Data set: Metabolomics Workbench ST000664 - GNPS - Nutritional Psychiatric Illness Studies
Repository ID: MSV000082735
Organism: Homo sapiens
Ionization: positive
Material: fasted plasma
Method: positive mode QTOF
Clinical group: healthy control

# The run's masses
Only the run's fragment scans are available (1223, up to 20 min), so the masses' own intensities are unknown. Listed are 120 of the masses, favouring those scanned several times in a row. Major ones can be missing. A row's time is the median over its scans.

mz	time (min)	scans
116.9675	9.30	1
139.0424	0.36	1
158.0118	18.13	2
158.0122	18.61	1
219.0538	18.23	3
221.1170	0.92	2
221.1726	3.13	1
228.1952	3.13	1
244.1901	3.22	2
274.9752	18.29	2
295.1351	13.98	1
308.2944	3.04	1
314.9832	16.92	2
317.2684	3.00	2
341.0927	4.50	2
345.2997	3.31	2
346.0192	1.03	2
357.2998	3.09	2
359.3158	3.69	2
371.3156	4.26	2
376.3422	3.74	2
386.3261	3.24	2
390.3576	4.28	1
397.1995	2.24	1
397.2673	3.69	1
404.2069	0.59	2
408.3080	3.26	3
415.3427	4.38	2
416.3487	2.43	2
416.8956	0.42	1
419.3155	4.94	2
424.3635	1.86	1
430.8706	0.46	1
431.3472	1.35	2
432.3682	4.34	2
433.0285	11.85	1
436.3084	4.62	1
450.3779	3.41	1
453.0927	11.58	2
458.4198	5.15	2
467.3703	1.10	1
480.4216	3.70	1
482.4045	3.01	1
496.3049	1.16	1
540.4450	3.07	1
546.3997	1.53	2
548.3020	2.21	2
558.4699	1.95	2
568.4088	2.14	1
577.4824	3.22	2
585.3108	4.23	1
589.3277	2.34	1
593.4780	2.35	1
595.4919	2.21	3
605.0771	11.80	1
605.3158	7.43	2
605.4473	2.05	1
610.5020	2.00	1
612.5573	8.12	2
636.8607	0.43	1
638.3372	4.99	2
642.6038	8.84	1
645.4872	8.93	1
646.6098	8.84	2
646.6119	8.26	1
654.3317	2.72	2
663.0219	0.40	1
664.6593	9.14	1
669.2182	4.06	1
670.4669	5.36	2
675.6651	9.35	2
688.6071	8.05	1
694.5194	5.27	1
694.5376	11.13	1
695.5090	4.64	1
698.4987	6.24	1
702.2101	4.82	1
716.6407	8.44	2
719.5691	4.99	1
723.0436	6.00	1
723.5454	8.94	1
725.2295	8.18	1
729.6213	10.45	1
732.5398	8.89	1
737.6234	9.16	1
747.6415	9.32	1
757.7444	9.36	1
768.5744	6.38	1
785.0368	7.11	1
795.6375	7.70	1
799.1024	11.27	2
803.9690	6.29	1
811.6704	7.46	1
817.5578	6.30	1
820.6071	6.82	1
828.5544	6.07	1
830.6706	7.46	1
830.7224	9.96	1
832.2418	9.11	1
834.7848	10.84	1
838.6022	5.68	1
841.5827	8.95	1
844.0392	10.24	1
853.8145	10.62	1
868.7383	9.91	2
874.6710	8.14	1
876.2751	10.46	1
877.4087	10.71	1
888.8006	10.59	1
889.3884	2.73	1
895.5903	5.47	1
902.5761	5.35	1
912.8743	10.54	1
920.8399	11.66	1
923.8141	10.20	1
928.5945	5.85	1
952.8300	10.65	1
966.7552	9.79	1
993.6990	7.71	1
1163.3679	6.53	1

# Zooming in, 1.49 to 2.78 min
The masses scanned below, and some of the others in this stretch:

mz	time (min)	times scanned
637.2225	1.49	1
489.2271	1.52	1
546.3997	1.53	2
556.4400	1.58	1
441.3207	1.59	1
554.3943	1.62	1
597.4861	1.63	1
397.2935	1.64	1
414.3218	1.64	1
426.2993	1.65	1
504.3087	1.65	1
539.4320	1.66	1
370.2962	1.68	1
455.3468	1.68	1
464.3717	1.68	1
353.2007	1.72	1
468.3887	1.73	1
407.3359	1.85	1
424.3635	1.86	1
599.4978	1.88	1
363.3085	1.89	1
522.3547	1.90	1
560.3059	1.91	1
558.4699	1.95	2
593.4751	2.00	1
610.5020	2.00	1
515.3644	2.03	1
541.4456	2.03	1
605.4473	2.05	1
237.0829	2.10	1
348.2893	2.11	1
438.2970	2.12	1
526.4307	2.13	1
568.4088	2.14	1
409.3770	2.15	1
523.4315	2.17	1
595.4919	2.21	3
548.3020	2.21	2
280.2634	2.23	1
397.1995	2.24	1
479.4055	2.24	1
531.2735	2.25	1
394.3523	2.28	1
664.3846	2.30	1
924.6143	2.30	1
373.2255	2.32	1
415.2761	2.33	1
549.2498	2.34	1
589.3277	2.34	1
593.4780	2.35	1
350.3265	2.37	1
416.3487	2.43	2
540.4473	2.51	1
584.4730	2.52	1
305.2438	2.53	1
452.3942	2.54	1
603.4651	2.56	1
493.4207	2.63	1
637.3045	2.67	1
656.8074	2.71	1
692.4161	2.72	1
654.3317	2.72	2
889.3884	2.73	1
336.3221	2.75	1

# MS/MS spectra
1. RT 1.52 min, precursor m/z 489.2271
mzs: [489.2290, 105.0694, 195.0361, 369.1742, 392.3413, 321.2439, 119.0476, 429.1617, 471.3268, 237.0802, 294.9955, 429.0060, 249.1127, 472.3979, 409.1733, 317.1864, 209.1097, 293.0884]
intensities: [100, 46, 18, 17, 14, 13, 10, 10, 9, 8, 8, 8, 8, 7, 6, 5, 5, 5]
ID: Small ions: 105.0694 C8H9+.

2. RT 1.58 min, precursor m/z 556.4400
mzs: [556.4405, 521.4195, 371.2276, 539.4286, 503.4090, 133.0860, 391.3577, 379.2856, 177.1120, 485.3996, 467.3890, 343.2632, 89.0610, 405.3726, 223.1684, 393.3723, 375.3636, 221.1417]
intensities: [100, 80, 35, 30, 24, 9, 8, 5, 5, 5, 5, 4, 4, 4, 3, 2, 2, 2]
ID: Ion formula C28H62NO9+; adduct and structure open.

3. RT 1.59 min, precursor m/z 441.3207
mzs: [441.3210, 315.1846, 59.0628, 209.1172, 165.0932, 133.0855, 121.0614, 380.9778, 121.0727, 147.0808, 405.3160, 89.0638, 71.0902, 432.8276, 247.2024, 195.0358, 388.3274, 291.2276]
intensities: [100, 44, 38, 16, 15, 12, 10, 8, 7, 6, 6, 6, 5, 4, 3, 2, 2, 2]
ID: Tentative composition C25H45O6+. This scan alone may not settle the call.

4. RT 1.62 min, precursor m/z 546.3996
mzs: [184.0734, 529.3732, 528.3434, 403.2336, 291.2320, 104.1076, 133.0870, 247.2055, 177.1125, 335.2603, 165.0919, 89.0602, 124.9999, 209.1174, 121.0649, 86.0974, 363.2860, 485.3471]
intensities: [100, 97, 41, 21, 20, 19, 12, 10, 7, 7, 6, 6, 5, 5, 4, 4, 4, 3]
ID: Losses from the precursor: NH3 to 529.3732. Small ions: 165.0919 C10H13O2+, 133.0870 C6H13O3+, 104.1076 C5H14NO+, 89.0602 C4H9O2+. Commonly read as 104.1076 (choline), though other structures fit.

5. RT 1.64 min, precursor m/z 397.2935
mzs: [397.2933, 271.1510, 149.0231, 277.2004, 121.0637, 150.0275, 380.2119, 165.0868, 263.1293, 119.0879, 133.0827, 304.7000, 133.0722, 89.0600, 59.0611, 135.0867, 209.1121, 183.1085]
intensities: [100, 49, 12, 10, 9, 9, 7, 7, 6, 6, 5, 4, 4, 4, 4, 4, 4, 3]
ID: Tentative composition C23H41O5+. This ion alone may not settle the call.

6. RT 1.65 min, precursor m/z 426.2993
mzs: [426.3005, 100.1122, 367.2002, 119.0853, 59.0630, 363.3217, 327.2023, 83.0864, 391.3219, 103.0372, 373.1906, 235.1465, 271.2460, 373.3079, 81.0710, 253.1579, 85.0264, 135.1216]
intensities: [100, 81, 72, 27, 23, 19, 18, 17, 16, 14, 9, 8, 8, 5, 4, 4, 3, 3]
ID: Small ions: 119.0853 C9H11+, 100.1122 C6H14N+, 83.0864 C6H11+.

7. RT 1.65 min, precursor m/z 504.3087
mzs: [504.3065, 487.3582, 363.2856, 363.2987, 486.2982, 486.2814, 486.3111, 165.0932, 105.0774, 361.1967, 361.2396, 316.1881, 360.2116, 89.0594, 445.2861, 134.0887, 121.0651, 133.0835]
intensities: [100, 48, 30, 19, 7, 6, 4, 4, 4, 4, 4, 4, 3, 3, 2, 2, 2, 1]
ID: Tentative composition C25H47NO7P+.

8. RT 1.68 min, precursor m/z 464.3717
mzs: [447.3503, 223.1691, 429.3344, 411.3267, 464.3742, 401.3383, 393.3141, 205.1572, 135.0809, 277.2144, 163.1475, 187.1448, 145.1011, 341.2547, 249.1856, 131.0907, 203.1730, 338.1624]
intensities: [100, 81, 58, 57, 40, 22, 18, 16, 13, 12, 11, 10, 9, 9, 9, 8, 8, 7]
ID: Likely formula C28H46O4 ([M+NH4]+, ion C28H50NO4+).
Annotated peaks: m/z 464.3742 C28H50NO4+ (precursor) | m/z 429.3344 C28H45O3+ (loss of H2O + NH3) | m/z 411.3267 C28H43O2+ (loss of 2 H2O + NH3) | m/z 393.3141 C28H41O+ | m/z 249.1856 C16H25O2+ | m/z 223.1691 C14H23O2+ | m/z 163.1475 C12H19+ | m/z 145.1011 C11H13+ | m/z 135.0809 C9H11O+

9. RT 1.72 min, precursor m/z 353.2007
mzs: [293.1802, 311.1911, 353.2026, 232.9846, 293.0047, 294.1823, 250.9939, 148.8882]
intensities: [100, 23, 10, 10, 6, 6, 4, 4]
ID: Losses from the precursor: C2H2O to 311.1911, C2H4O2 to 293.1802.

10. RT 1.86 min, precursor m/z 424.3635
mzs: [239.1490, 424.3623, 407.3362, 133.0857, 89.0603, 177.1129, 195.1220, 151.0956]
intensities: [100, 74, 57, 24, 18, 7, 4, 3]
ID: [M+NH4]+ of C22H46O6; probably Laureth-5, CCCCCCCCCCCCOCCOCCOCCOCCOCCO or a near isomer.
Annotated peaks: m/z 424.3623 C22H50NO6+ (precursor) | m/z 407.3362 C22H47O6+ (loss of NH3) | m/z 239.1490 C10H23O6+

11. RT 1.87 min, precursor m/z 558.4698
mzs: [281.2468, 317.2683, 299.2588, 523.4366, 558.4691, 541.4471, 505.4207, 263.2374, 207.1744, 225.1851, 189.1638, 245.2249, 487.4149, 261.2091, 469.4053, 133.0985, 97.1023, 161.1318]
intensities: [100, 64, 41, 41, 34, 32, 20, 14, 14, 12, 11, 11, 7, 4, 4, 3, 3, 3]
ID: Tentative composition C32H64NO6+.
Annotated peaks: m/z 558.4691 C32H64NO6+ (precursor) | m/z 541.4471 C32H61O6+ (loss of NH3) | m/z 523.4366 C32H59O5+ (loss of H2O + NH3) | m/z 487.4149 C32H55O3+ | m/z 317.2683 C18H37O4+ | m/z 299.2588 C18H35O3+ | m/z 281.2468 C18H33O2+ | m/z 263.2374 C18H31O+ | m/z 225.1851 C14H25O2+ | m/z 207.1744 C14H23O+ | m/z 189.1638 C14H21+

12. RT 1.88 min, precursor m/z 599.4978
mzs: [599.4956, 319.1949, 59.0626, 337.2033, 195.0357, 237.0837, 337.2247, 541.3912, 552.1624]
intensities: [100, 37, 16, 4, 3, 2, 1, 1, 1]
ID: Tentative composition C34H67N2O6+. This ion alone may not settle the call.

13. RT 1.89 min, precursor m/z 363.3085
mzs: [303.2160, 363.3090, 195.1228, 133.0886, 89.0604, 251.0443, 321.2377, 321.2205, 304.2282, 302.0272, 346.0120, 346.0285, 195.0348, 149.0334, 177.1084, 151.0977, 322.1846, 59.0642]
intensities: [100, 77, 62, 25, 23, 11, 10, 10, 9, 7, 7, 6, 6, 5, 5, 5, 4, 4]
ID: Tentative composition C20H43O5+. This scan alone may not settle the call.

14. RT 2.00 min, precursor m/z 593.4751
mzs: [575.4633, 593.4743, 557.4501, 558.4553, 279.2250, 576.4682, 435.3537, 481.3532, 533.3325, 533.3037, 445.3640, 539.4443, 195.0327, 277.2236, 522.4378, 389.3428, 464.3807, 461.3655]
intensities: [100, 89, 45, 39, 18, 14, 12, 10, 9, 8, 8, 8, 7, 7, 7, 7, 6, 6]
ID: Ion formula C36H65O6+; adduct and structure open. This scan alone may not settle the call.

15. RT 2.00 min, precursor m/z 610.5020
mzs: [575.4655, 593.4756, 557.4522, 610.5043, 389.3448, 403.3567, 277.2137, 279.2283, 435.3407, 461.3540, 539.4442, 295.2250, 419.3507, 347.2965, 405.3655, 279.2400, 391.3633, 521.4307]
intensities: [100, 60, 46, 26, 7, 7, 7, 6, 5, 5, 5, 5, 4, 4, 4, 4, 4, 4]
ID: Likely formula C36H64O6 ([M+NH4]+, ion C36H68NO6+). This scan alone may not settle the call.
Annotated peaks: m/z 610.5043 C36H68NO6+ (precursor) | m/z 593.4756 C36H65O6+ (loss of NH3) | m/z 575.4655 C36H63O5+ (loss of H2O + NH3) | m/z 539.4442 C36H59O3+ | m/z 419.3507 C27H47O3+ | m/z 403.3567 C27H47O2+ | m/z 295.2250 C18H31O3+

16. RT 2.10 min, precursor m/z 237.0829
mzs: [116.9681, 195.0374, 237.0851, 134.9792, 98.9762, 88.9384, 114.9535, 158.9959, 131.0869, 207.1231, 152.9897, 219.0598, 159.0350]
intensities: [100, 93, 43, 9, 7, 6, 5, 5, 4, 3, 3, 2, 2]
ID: Likely inorganic or metal-containing ion.

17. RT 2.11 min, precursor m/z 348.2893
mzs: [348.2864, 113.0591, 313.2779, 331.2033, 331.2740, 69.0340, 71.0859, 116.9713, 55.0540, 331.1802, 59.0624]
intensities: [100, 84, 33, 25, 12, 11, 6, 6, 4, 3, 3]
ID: Tentative formulas, best first: C22H38NO2+ 0.66. Top candidate: [M+H]+ of C22H37NO2. Assuming C22H38NO2+: fragment formulas: 113.0591 C6H9O2+, 71.0859 C5H11+, 69.0340 C4H5O+, 55.0540 C4H7+.

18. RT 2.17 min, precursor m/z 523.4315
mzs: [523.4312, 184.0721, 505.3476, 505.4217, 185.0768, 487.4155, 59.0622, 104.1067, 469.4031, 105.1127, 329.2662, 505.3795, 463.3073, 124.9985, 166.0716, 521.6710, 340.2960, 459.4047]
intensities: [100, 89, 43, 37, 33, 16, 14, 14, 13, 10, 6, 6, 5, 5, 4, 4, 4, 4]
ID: Losses from the precursor: H2O to 505.4217. Small ions: 105.1127 C3H13N4+, 104.1067 C5H14NO+. Commonly read as 104.1067 (choline), though other structures fit.

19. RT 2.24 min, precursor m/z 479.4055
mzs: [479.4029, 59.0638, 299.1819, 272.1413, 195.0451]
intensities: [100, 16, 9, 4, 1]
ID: Tentative composition C25H55N2O6+. This ion alone may not settle the call.

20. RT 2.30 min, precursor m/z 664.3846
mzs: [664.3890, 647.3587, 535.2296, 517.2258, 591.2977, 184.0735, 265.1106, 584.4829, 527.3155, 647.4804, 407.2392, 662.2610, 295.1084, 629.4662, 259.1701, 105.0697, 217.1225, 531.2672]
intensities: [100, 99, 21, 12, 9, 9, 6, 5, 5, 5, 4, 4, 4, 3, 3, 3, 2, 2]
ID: Losses from the precursor: NH3 to 647.3587.

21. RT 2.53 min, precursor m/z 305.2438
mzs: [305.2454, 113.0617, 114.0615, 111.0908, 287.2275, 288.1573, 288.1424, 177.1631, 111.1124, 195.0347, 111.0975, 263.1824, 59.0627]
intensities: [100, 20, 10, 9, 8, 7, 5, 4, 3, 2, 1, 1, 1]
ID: Tentative composition C18H34NaO2+. This ion alone may not settle the call.

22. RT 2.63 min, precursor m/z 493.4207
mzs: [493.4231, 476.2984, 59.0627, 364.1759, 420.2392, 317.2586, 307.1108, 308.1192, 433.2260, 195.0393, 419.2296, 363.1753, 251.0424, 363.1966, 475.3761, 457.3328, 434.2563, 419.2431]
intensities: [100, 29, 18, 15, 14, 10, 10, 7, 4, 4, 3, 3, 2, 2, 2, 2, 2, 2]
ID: Tentative composition C26H57N2O6+. This ion alone may not settle the call.

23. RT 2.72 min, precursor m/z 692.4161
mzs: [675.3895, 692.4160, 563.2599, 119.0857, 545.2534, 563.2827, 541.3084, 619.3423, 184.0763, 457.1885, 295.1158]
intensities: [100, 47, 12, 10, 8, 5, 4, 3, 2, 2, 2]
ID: Losses from the precursor: NH3 to 675.3895. Small ions: 119.0857 C9H11+.

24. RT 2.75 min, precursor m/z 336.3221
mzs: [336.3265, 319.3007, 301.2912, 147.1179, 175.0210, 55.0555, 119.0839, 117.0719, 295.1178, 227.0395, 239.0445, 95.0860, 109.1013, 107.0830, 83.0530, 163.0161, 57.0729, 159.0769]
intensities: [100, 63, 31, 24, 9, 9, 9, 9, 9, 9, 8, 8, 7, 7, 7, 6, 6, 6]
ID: Small ions: 109.1013 C8H13+, 95.0860 C7H11+.

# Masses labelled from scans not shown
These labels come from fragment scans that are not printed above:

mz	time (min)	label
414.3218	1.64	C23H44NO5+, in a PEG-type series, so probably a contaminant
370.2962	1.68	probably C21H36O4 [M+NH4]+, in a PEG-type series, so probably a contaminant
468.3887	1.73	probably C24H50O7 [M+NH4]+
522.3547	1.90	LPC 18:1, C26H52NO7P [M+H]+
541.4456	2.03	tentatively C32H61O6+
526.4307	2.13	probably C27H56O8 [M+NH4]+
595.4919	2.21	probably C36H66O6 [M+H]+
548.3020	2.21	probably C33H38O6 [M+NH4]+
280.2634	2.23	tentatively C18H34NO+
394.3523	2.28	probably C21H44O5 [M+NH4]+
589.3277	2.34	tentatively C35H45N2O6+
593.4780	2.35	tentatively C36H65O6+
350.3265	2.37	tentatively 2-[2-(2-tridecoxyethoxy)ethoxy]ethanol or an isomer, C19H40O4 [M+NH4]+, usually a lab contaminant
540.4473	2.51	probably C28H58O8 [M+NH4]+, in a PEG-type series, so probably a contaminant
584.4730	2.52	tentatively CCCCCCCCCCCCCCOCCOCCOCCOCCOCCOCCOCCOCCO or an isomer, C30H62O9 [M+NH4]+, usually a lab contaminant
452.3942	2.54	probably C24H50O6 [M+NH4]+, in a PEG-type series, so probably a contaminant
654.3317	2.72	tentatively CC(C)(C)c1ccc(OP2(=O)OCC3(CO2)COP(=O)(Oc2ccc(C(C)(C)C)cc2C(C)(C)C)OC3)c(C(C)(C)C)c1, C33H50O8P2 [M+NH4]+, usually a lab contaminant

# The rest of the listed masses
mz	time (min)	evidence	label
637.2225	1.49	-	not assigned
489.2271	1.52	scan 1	not assigned
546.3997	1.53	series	probably an ethoxylated polymer, one of a series 44.026 Da apart in neutral mass
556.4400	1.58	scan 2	probably C28H62NO9+
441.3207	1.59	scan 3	tentatively C25H45O6+
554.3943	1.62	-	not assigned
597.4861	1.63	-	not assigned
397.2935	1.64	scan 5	tentatively C23H41O5+
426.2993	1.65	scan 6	not assigned
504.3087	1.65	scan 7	tentatively C25H47NO7P+
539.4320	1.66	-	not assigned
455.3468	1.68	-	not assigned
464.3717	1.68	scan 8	probably C28H46O4 [M+NH4]+
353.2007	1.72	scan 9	not assigned
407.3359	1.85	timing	probably [M+H]+ of the molecule that gives 424.3635 (likely Laureth-5 or an isomer), usually a lab contaminant
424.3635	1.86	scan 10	likely Laureth-5 or an isomer, C22H46O6 [M+NH4]+, usually a lab contaminant
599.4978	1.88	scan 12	tentatively C34H67N2O6+
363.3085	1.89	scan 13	tentatively C20H43O5+
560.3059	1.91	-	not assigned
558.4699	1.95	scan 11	tentatively C32H64NO6+
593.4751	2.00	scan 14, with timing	probably [M+H]+ of the molecule that gives 610.5020 (C36H64O6)
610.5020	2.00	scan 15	probably C36H64O6 [M+NH4]+
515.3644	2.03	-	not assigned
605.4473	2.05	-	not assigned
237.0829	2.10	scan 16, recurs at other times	probably an inorganic or metal-containing ion (perhaps background, or a peak's tail)
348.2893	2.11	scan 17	not assigned
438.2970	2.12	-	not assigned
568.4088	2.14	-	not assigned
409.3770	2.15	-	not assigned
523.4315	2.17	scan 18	not assigned
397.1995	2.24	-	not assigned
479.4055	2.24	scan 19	tentatively C25H55N2O6+
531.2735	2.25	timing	probably [M+H]+ of the molecule that gives 548.3020 (C33H38O6)
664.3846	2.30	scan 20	not assigned
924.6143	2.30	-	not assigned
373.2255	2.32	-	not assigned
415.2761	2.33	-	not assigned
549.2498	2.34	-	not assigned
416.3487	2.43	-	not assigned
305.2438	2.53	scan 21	tentatively C18H34NaO2+
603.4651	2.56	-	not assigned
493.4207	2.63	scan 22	tentatively C26H57N2O6+
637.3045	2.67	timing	probably [M+H]+ of the molecule that gives 654.3317 (C33H50O8P2), usually a lab contaminant
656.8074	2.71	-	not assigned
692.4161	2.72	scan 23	not assigned
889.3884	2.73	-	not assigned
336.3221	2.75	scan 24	not assigned

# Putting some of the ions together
- At 1.86 min, 2 masses probably come from one molecule, likely Laureth-5 or an isomer (C22H46O6), usually a lab contaminant: 424.3635 [M+NH4]+ and 407.3359 [M+H]+.
- At 2.00 min, 2 masses probably come from one molecule, C36H64O6: 610.5020 [M+NH4]+ and 593.4751 [M+H]+.
- At 2.21 min, 2 masses probably come from one molecule, C33H38O6: 548.3020 [M+NH4]+ and 531.2735 [M+H]+.
- At 2.72 min, 2 masses probably come from one molecule, tentatively CC(C)(C)c1ccc(OP2(=O)OCC3(CO2)COP(=O)(Oc2ccc(C(C)(C)C)cc2C(C)(C)C)OC3)c(C(C)(C)C)c1 (C33H50O8P2), usually a lab contaminant: 654.3317 [M+NH4]+ and 637.3045 [M+H]+.